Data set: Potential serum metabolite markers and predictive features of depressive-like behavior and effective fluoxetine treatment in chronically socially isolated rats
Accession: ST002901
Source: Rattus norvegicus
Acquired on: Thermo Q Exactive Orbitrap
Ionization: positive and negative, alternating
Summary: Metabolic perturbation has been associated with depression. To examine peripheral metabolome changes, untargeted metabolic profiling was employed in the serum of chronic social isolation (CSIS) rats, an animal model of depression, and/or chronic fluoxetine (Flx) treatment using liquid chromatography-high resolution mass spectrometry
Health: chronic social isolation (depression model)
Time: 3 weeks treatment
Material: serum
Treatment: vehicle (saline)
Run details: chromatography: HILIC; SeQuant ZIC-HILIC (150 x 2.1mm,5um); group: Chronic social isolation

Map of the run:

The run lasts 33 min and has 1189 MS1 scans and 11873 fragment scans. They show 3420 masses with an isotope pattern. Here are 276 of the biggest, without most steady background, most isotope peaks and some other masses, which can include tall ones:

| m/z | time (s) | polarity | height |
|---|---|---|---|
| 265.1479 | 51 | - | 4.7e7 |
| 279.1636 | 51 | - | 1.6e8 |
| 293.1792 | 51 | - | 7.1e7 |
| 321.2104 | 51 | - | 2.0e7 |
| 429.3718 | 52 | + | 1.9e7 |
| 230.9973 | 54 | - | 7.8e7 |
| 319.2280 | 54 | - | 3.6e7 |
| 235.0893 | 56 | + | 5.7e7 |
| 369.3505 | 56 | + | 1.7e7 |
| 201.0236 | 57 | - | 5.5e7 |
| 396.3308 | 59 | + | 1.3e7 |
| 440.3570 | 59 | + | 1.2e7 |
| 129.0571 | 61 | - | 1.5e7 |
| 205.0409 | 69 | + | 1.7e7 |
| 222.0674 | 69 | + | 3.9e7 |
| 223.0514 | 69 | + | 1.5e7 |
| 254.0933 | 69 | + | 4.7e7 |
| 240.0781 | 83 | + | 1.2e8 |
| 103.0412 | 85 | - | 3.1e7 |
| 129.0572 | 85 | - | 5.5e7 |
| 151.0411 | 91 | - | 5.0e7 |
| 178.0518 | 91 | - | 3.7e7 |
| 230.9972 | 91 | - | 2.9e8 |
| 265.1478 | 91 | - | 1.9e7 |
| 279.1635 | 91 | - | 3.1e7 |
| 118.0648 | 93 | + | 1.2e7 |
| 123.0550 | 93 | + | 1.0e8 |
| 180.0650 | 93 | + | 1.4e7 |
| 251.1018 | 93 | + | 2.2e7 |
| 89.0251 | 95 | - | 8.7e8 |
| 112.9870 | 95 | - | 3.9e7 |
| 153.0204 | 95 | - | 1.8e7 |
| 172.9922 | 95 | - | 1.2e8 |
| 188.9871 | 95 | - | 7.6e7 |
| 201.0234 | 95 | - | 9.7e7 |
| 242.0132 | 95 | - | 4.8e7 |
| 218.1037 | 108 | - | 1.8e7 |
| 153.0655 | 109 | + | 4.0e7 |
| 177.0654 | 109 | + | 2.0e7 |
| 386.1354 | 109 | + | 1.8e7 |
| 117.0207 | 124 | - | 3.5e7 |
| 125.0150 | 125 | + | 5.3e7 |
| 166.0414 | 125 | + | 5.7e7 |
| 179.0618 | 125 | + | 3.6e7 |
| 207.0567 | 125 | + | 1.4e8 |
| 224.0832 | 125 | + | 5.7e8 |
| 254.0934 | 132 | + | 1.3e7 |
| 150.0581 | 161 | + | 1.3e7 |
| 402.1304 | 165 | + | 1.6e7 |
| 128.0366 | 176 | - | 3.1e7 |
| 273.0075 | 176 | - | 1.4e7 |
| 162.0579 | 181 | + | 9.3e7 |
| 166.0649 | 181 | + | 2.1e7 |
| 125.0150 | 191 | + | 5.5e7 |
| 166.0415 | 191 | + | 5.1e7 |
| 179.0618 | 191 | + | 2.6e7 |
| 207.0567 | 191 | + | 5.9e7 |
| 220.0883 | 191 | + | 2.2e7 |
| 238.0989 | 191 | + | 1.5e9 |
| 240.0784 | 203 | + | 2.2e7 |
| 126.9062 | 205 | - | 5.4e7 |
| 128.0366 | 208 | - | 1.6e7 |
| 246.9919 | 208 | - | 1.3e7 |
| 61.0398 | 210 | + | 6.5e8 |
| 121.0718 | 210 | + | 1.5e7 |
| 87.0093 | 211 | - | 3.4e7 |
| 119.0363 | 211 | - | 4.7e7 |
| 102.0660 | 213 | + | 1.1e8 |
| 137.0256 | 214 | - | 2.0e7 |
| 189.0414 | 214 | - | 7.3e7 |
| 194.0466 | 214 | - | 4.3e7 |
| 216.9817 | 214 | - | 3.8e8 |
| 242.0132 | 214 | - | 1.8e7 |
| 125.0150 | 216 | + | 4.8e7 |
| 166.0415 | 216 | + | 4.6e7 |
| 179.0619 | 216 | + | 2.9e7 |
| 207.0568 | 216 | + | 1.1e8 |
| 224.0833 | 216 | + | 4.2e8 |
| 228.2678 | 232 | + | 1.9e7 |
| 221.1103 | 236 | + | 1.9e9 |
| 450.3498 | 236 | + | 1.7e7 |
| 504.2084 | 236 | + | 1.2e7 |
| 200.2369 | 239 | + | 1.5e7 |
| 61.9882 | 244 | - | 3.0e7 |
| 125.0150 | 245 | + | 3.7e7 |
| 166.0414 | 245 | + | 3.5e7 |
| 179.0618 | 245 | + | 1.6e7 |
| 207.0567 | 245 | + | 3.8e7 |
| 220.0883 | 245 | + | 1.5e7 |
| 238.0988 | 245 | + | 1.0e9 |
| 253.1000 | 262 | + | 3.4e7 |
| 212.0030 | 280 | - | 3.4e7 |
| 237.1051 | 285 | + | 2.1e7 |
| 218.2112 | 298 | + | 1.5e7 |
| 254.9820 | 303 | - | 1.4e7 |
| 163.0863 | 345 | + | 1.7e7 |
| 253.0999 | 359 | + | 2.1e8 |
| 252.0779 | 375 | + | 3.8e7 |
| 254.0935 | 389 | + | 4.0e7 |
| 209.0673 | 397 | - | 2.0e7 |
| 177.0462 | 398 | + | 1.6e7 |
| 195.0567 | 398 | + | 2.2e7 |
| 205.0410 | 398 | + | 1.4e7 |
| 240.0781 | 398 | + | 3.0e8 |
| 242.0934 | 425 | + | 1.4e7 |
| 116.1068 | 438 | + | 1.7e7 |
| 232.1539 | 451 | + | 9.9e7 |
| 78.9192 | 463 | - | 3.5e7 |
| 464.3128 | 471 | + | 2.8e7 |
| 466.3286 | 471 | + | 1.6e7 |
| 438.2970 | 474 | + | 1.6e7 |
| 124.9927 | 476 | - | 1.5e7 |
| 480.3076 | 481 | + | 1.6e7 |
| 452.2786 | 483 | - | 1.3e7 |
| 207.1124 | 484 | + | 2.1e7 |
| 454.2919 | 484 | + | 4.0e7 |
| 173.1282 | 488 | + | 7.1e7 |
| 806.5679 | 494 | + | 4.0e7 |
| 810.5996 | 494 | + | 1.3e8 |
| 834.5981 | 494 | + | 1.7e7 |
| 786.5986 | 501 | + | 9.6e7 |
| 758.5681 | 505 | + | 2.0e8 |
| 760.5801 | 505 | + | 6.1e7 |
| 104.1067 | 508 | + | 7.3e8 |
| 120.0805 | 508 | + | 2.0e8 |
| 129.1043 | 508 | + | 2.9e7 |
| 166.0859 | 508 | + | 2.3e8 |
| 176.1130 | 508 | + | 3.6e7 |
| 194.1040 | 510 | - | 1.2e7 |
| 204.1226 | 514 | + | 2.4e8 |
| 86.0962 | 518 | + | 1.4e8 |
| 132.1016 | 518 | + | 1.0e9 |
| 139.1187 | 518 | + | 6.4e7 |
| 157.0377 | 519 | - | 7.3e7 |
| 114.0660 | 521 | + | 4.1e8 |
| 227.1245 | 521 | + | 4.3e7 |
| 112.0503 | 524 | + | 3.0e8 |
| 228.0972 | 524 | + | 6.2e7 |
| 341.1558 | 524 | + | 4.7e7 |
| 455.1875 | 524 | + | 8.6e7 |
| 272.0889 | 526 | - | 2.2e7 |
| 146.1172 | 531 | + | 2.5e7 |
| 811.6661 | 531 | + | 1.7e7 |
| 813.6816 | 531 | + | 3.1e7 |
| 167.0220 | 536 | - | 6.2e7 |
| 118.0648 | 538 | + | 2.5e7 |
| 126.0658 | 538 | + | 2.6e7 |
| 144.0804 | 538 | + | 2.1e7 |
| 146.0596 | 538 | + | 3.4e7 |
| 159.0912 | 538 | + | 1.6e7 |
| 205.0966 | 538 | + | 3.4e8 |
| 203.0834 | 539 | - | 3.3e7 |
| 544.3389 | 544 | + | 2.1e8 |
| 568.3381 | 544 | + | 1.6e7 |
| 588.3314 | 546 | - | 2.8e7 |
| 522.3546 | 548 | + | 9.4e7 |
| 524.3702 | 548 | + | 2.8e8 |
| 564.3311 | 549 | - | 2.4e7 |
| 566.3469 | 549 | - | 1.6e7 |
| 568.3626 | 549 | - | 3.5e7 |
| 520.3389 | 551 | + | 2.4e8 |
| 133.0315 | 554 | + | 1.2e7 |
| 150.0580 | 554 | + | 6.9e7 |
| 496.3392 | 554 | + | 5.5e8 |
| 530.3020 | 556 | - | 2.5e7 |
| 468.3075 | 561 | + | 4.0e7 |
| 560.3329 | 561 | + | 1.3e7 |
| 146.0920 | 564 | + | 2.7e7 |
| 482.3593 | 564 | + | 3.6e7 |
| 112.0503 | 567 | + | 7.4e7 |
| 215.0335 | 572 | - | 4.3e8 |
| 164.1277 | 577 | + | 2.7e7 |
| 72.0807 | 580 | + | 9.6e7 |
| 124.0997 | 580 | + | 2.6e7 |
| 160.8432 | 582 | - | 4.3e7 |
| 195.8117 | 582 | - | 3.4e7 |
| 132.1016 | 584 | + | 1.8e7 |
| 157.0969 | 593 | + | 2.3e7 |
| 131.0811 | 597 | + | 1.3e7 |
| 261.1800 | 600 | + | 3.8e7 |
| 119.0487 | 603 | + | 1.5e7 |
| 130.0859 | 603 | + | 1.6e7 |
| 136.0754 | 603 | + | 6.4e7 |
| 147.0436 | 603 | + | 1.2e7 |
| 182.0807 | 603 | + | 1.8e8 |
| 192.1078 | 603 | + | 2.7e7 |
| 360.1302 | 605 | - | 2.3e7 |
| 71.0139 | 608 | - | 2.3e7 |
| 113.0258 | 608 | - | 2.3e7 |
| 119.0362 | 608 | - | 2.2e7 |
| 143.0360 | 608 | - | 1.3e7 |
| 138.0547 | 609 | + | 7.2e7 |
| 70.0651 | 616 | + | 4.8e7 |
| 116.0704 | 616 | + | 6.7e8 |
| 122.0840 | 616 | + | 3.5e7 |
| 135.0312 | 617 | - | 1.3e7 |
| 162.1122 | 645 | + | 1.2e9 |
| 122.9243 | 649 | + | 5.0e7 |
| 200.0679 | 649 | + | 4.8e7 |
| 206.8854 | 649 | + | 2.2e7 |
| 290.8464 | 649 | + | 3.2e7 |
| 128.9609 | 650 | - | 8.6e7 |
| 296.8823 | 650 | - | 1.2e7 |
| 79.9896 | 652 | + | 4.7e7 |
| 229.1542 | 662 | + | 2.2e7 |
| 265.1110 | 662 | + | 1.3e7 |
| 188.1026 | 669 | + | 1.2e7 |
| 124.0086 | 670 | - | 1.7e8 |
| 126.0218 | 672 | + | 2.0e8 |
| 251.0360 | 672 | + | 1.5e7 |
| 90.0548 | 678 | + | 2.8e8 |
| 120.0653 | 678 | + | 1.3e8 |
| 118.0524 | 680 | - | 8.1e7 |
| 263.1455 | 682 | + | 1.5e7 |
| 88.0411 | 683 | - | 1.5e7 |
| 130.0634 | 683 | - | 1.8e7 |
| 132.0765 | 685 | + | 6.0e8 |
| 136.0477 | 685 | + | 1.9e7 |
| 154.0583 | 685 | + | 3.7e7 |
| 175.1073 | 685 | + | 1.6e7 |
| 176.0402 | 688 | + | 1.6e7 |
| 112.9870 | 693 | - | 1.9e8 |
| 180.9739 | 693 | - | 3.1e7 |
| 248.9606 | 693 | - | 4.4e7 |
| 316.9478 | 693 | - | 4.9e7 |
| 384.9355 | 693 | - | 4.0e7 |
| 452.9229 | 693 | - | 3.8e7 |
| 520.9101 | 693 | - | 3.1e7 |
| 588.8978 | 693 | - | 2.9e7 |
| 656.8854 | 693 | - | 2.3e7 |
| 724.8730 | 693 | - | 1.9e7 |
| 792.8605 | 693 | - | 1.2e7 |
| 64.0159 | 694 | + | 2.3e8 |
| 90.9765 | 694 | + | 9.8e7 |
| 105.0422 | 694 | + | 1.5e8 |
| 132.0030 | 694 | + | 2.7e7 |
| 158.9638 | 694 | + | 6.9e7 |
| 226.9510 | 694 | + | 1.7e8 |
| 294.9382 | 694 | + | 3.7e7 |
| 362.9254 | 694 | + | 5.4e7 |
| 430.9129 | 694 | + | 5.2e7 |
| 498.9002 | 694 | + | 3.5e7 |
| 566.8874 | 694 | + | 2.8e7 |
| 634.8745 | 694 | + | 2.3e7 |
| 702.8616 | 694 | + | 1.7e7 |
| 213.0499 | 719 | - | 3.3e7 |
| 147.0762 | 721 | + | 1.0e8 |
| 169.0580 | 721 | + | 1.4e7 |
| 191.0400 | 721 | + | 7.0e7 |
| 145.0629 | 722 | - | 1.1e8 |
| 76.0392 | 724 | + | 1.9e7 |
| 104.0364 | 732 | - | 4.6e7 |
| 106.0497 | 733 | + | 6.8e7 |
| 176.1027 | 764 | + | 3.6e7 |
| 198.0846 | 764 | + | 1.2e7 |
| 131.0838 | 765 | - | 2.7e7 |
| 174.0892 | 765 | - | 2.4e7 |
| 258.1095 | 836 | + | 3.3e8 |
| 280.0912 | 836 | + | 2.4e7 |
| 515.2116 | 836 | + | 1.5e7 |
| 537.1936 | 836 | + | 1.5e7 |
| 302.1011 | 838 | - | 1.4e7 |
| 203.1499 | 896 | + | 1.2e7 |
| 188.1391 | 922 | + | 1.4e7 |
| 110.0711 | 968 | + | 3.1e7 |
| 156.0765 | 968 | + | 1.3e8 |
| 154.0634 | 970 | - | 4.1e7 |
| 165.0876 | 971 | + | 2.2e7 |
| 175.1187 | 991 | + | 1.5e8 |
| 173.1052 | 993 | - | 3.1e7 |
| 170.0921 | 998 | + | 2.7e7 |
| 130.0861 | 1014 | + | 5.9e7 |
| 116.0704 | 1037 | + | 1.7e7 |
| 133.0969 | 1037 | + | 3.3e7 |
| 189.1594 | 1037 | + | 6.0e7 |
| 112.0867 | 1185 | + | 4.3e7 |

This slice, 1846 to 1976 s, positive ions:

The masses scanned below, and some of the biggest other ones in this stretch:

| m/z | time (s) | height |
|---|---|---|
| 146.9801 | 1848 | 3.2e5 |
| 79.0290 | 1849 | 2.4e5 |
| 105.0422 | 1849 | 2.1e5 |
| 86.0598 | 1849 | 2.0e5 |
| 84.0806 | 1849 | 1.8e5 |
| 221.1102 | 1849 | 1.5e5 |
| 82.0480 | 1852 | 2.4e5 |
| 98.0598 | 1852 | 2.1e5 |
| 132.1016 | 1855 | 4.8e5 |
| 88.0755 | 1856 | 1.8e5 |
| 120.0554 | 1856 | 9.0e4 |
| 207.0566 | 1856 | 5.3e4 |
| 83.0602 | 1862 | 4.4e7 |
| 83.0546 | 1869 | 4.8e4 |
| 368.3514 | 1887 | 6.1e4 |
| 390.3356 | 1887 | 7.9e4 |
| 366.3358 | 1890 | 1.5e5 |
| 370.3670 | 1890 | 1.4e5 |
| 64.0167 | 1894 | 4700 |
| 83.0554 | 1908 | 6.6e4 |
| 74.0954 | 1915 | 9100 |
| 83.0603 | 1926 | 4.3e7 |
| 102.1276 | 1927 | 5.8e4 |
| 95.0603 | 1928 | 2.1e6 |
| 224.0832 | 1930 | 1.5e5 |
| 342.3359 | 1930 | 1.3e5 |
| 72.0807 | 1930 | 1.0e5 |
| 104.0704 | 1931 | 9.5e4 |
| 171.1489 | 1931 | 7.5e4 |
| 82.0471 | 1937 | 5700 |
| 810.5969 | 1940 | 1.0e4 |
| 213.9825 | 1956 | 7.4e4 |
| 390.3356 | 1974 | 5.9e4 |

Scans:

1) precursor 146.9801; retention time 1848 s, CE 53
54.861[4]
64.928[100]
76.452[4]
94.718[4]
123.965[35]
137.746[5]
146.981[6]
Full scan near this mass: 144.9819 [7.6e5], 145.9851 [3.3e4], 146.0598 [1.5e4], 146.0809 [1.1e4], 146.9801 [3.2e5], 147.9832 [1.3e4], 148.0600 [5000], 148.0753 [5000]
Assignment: Reads as inorganic or metal-containing ion.

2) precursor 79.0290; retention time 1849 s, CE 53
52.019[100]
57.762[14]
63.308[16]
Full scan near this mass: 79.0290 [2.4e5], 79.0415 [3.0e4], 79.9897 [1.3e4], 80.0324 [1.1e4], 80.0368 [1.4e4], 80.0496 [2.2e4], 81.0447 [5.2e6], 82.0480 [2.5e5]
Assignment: Composition C4H3N2+; not identified further. This scan alone may not settle the call.
Annotated peaks:
  52.019 C3H2N+ loss of HCN

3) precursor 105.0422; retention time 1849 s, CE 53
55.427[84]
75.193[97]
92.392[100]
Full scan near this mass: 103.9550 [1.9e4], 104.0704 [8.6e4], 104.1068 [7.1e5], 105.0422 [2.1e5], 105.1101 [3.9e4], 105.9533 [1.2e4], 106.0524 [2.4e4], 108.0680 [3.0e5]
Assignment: Composition C4H6N2Na+; not identified further. This ion alone may not settle the call. Much of the strong signal is not assigned to this ion.

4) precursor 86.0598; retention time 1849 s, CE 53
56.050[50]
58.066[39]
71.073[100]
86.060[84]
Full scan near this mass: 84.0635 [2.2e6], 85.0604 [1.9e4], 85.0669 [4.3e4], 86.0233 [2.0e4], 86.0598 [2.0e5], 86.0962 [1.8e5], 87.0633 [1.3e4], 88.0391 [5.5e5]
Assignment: Ion C4H8NO+, likely [M+H]+ of C4H7NO; structure open. The spectrum may be mixed.

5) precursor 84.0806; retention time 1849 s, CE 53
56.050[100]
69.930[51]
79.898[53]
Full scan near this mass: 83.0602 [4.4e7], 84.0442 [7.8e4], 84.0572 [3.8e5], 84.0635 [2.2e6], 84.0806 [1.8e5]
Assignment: Ion C5H10N+, likely [M+H]+ of C5H9N; structure open. The spectrum may be mixed.

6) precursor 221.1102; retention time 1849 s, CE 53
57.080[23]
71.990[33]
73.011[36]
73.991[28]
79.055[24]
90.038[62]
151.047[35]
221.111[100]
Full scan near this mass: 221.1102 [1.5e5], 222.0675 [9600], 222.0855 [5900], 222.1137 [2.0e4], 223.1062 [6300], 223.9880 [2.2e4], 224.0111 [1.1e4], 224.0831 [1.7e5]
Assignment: [M+H]+ of C12H16N2S; best candidate, uncertain: Xylazine, Cc1cccc(C)c1NC1=NCCCS1. Class: Benzene and substituted derivatives.
Annotated peaks:
  71.990 C2H2NS+
  73.011 C3H5S+
  79.055 C6H7+
  90.038 C3H8NS+
  221.111 precursor
Chance of each structure for C12H16N2S [M+H]+:
  64% Xylazine, Cc1cccc(C)c1NC1=NCCCS1
  36% something else

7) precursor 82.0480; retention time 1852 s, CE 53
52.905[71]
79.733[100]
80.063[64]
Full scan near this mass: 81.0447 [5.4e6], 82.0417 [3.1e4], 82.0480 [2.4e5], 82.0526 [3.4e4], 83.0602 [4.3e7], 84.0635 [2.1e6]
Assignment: Composition C4H5N2+; not identified further. What was isolated is the M+1 isotope of that ion.

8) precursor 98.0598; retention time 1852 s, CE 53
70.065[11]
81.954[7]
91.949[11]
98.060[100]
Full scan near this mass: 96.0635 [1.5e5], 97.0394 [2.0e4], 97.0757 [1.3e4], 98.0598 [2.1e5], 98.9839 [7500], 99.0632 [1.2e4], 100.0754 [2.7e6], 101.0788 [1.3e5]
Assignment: Best ion formula, uncertain: C5H8NO+.

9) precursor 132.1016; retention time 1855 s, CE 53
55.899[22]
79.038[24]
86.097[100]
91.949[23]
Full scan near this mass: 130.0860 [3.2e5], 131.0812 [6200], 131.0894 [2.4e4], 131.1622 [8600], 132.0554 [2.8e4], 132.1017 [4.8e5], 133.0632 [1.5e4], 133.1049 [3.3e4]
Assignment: Ion C6H14NO2+, likely [M+H]+ of C6H13NO2; structure open.
Annotated peaks:
  86.097 C5H12N+ loss of CH2O2
Chance of each structure for C6H13NO2 [M+H]+:
  27% Isoleucine, CCC(C)C(N)C(=O)O
  5% Leucine, CC(C)CC(N)C(=O)O
  68% something else

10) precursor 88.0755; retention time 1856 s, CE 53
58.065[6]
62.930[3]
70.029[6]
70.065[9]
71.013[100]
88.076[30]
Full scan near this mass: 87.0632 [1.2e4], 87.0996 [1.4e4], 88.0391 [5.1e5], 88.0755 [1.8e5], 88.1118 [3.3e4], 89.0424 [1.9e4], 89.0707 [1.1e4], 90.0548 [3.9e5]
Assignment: Composition C4H10NO+; not identified further. Much of the strong signal is not assigned to this ion. The spectrum may be mixed.

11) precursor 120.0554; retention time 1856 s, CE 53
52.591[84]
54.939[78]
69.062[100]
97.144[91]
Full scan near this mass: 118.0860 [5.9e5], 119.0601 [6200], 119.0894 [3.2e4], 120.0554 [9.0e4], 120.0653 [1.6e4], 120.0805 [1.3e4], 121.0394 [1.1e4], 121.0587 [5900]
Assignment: Best ion formula, uncertain: C6H6N3+. This scan alone may not settle the call. Much of the strong signal is not assigned to this ion.

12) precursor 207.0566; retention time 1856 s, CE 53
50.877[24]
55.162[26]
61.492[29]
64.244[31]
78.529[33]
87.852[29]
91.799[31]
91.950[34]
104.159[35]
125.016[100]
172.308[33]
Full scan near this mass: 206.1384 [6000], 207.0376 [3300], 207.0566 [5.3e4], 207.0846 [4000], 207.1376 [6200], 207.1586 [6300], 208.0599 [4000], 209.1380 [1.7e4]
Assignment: Best ion formula, uncertain: C12H12ClO+. This scan alone may not settle the call. Much of the strong signal is not assigned to this ion.

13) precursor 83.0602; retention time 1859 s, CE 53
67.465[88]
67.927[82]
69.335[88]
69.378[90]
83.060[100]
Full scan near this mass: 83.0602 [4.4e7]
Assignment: Composition C4H7N2+; not identified further. This scan alone may not settle the call. Much of the strong signal is not assigned to this ion.

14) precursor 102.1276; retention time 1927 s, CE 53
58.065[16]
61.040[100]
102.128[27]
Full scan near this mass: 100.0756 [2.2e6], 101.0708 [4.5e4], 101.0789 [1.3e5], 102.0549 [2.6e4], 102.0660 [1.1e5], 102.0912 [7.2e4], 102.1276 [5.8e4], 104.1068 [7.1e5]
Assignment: Composition C6H16N+; not identified further. This scan alone may not settle the call. Much of the strong signal is not assigned to this ion. The spectrum may be mixed.

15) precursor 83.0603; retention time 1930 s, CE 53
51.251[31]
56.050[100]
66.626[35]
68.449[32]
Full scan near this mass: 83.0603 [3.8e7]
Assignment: Ion C4H7N2+, likely [M+H]+ of C4H6N2; structure open. This scan alone may not settle the call.
Annotated peaks:
  56.050 C3H6N+ loss of HCN
Chance of each structure for C4H6N2 [M+H]+:
  19% Fomepizole, Cc1cn[nH]c1
  5% 1-Methylimidazole, Cn1ccnc1
  76% something else

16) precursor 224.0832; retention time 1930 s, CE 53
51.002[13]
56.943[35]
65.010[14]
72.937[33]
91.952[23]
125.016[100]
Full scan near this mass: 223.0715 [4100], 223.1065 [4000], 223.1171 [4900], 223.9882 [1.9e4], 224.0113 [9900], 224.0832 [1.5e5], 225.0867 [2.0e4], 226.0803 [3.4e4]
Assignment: Composition C12H15ClNO+; not identified further. Much of the strong signal is not assigned to this ion.

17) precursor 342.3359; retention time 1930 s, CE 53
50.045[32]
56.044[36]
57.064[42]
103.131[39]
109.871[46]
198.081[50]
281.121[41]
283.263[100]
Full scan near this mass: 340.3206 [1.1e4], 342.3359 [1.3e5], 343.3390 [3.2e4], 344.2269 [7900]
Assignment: Best ion formula, uncertain: C21H44NO2+. Much of the strong signal is not assigned to this ion.

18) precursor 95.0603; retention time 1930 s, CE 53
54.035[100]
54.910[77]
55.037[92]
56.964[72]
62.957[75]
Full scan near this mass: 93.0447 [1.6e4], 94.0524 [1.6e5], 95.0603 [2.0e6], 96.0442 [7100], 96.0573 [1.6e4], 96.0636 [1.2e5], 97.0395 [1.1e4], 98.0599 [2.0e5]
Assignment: Best ion formula, uncertain: C5H7N2+. Much of the strong signal is not assigned to this ion.

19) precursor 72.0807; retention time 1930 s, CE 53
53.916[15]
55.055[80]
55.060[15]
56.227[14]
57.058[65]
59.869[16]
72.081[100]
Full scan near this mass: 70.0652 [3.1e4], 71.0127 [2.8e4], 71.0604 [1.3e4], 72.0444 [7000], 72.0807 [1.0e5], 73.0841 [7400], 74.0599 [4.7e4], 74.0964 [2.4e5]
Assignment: Ion C4H10N+, likely [M+H]+ of C4H9N; structure open.
Annotated peaks:
  55.055 C4H7+ loss of NH3
  72.081 precursor

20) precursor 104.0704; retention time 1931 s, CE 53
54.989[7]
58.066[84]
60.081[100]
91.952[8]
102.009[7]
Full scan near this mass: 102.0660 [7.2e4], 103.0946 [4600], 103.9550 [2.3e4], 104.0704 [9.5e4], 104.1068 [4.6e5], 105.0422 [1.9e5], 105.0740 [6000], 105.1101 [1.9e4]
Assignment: Ion C4H10NO2+, likely [M+H]+ of C4H9NO2; structure open. The spectrum may be mixed.
Annotated peaks:
  58.066 C3H8N+ loss of CH2O2
  60.081 C3H10N+ loss of CO2
Chance of each structure for C4H9NO2 [M+H]+:
  33% N-Ethylglycine, CCNCC(=O)O
  9% Dimethylglycine, CN(C)CC(=O)O
  6% 2-aminobutyric acid, CCC(N)C(=O)O
  4% Methyl L-alaninate, COC(=O)C(C)N
  48% something else

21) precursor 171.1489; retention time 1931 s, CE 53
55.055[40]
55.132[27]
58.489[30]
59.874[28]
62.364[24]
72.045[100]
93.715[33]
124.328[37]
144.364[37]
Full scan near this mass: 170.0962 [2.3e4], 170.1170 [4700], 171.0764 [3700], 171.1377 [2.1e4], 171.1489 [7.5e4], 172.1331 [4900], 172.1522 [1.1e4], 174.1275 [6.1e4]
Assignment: Ion C9H19N2O+, likely [M+H]+ of C9H18N2O; structure open. Much of the strong signal is not assigned to this ion.

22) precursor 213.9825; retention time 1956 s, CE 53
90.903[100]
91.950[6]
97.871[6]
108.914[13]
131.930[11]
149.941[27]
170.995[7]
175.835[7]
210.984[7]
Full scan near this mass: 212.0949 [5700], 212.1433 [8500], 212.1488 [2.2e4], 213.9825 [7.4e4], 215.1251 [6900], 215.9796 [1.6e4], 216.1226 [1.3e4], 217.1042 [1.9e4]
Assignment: Reads as inorganic or metal-containing ion.

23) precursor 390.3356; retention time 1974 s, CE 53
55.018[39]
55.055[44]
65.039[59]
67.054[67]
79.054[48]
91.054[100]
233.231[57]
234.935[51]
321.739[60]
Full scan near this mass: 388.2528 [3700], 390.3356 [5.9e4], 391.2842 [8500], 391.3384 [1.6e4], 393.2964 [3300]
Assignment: Composition C25H44NO2+; not identified further.
Annotated peaks:
  55.018 C3H3O+
  55.055 C4H7+
  65.039 C5H5+
  67.054 C5H7+
  79.054 C6H7+
  91.054 C7H7+

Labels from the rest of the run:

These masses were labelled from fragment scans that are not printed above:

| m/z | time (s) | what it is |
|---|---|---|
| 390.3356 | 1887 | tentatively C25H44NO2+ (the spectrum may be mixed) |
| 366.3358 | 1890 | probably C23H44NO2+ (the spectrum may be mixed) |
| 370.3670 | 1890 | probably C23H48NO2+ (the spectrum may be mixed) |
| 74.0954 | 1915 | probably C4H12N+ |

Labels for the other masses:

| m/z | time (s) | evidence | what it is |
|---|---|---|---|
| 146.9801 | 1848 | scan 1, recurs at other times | probably an inorganic or metal-containing ion (perhaps background, or a peak's tail) |
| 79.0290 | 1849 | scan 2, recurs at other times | probably C4H3N2+ (perhaps background, or a peak's tail) |
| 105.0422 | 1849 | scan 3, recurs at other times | probably C4H6N2Na+ (the spectrum may be mixed) (perhaps background, or a peak's tail) |
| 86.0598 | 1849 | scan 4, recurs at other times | probably C4H7NO [M+H]+ (the spectrum may be mixed) (perhaps background, or a peak's tail) |
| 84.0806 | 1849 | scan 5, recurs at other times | probably C5H9N [M+H]+ (the spectrum may be mixed) (perhaps background, or a peak's tail) |
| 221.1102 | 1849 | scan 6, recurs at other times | tentatively Xylazine, C12H16N2S [M+H]+ (perhaps background, or a peak's tail) |
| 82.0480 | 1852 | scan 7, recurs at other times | perhaps an isotope peak of C4H5N2+ (perhaps background, or a peak's tail) |
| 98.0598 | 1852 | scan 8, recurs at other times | tentatively C5H8NO+ (perhaps background, or a peak's tail) |
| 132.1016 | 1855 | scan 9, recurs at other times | probably C6H13NO2 [M+H]+ (perhaps background, or a peak's tail) |
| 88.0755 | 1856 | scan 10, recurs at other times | probably C4H10NO+ (the spectrum may be mixed) (perhaps background, or a peak's tail) |
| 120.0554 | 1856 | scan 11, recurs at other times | tentatively C6H6N3+ (the spectrum may be mixed) (perhaps background, or a peak's tail) |
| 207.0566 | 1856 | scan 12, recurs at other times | tentatively C12H12ClO+ (the spectrum may be mixed) (perhaps background, or a peak's tail) |
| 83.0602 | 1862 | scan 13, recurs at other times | probably C4H7N2+ (the spectrum may be mixed) (perhaps background, or a peak's tail) |
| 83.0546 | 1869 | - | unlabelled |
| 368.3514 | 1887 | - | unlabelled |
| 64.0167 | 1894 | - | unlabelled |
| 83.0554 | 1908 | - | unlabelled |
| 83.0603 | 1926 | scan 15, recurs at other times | probably C4H6N2 [M+H]+ (perhaps background, or a peak's tail) |
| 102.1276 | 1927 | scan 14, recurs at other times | probably C6H16N+ (the spectrum may be mixed) (perhaps background, or a peak's tail) |
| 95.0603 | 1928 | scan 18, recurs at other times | tentatively C5H7N2+ (the spectrum may be mixed) (perhaps background, or a peak's tail) |
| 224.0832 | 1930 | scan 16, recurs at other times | probably C12H15ClNO+ (the spectrum may be mixed) (perhaps background, or a peak's tail) |
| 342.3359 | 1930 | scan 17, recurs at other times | tentatively C21H44NO2+ (the spectrum may be mixed) (perhaps background, or a peak's tail) |
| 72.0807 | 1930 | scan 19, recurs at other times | probably C4H9N [M+H]+ (perhaps background, or a peak's tail) |
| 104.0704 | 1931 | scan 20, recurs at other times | probably C4H9NO2 [M+H]+ (the spectrum may be mixed) (perhaps background, or a peak's tail) |
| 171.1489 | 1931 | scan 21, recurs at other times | probably C9H18N2O [M+H]+ (the spectrum may be mixed) (perhaps background, or a peak's tail) |
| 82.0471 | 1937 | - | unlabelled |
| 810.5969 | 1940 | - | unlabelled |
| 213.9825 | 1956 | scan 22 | probably an inorganic or metal-containing ion |
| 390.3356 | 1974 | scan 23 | C25H44NO2+ |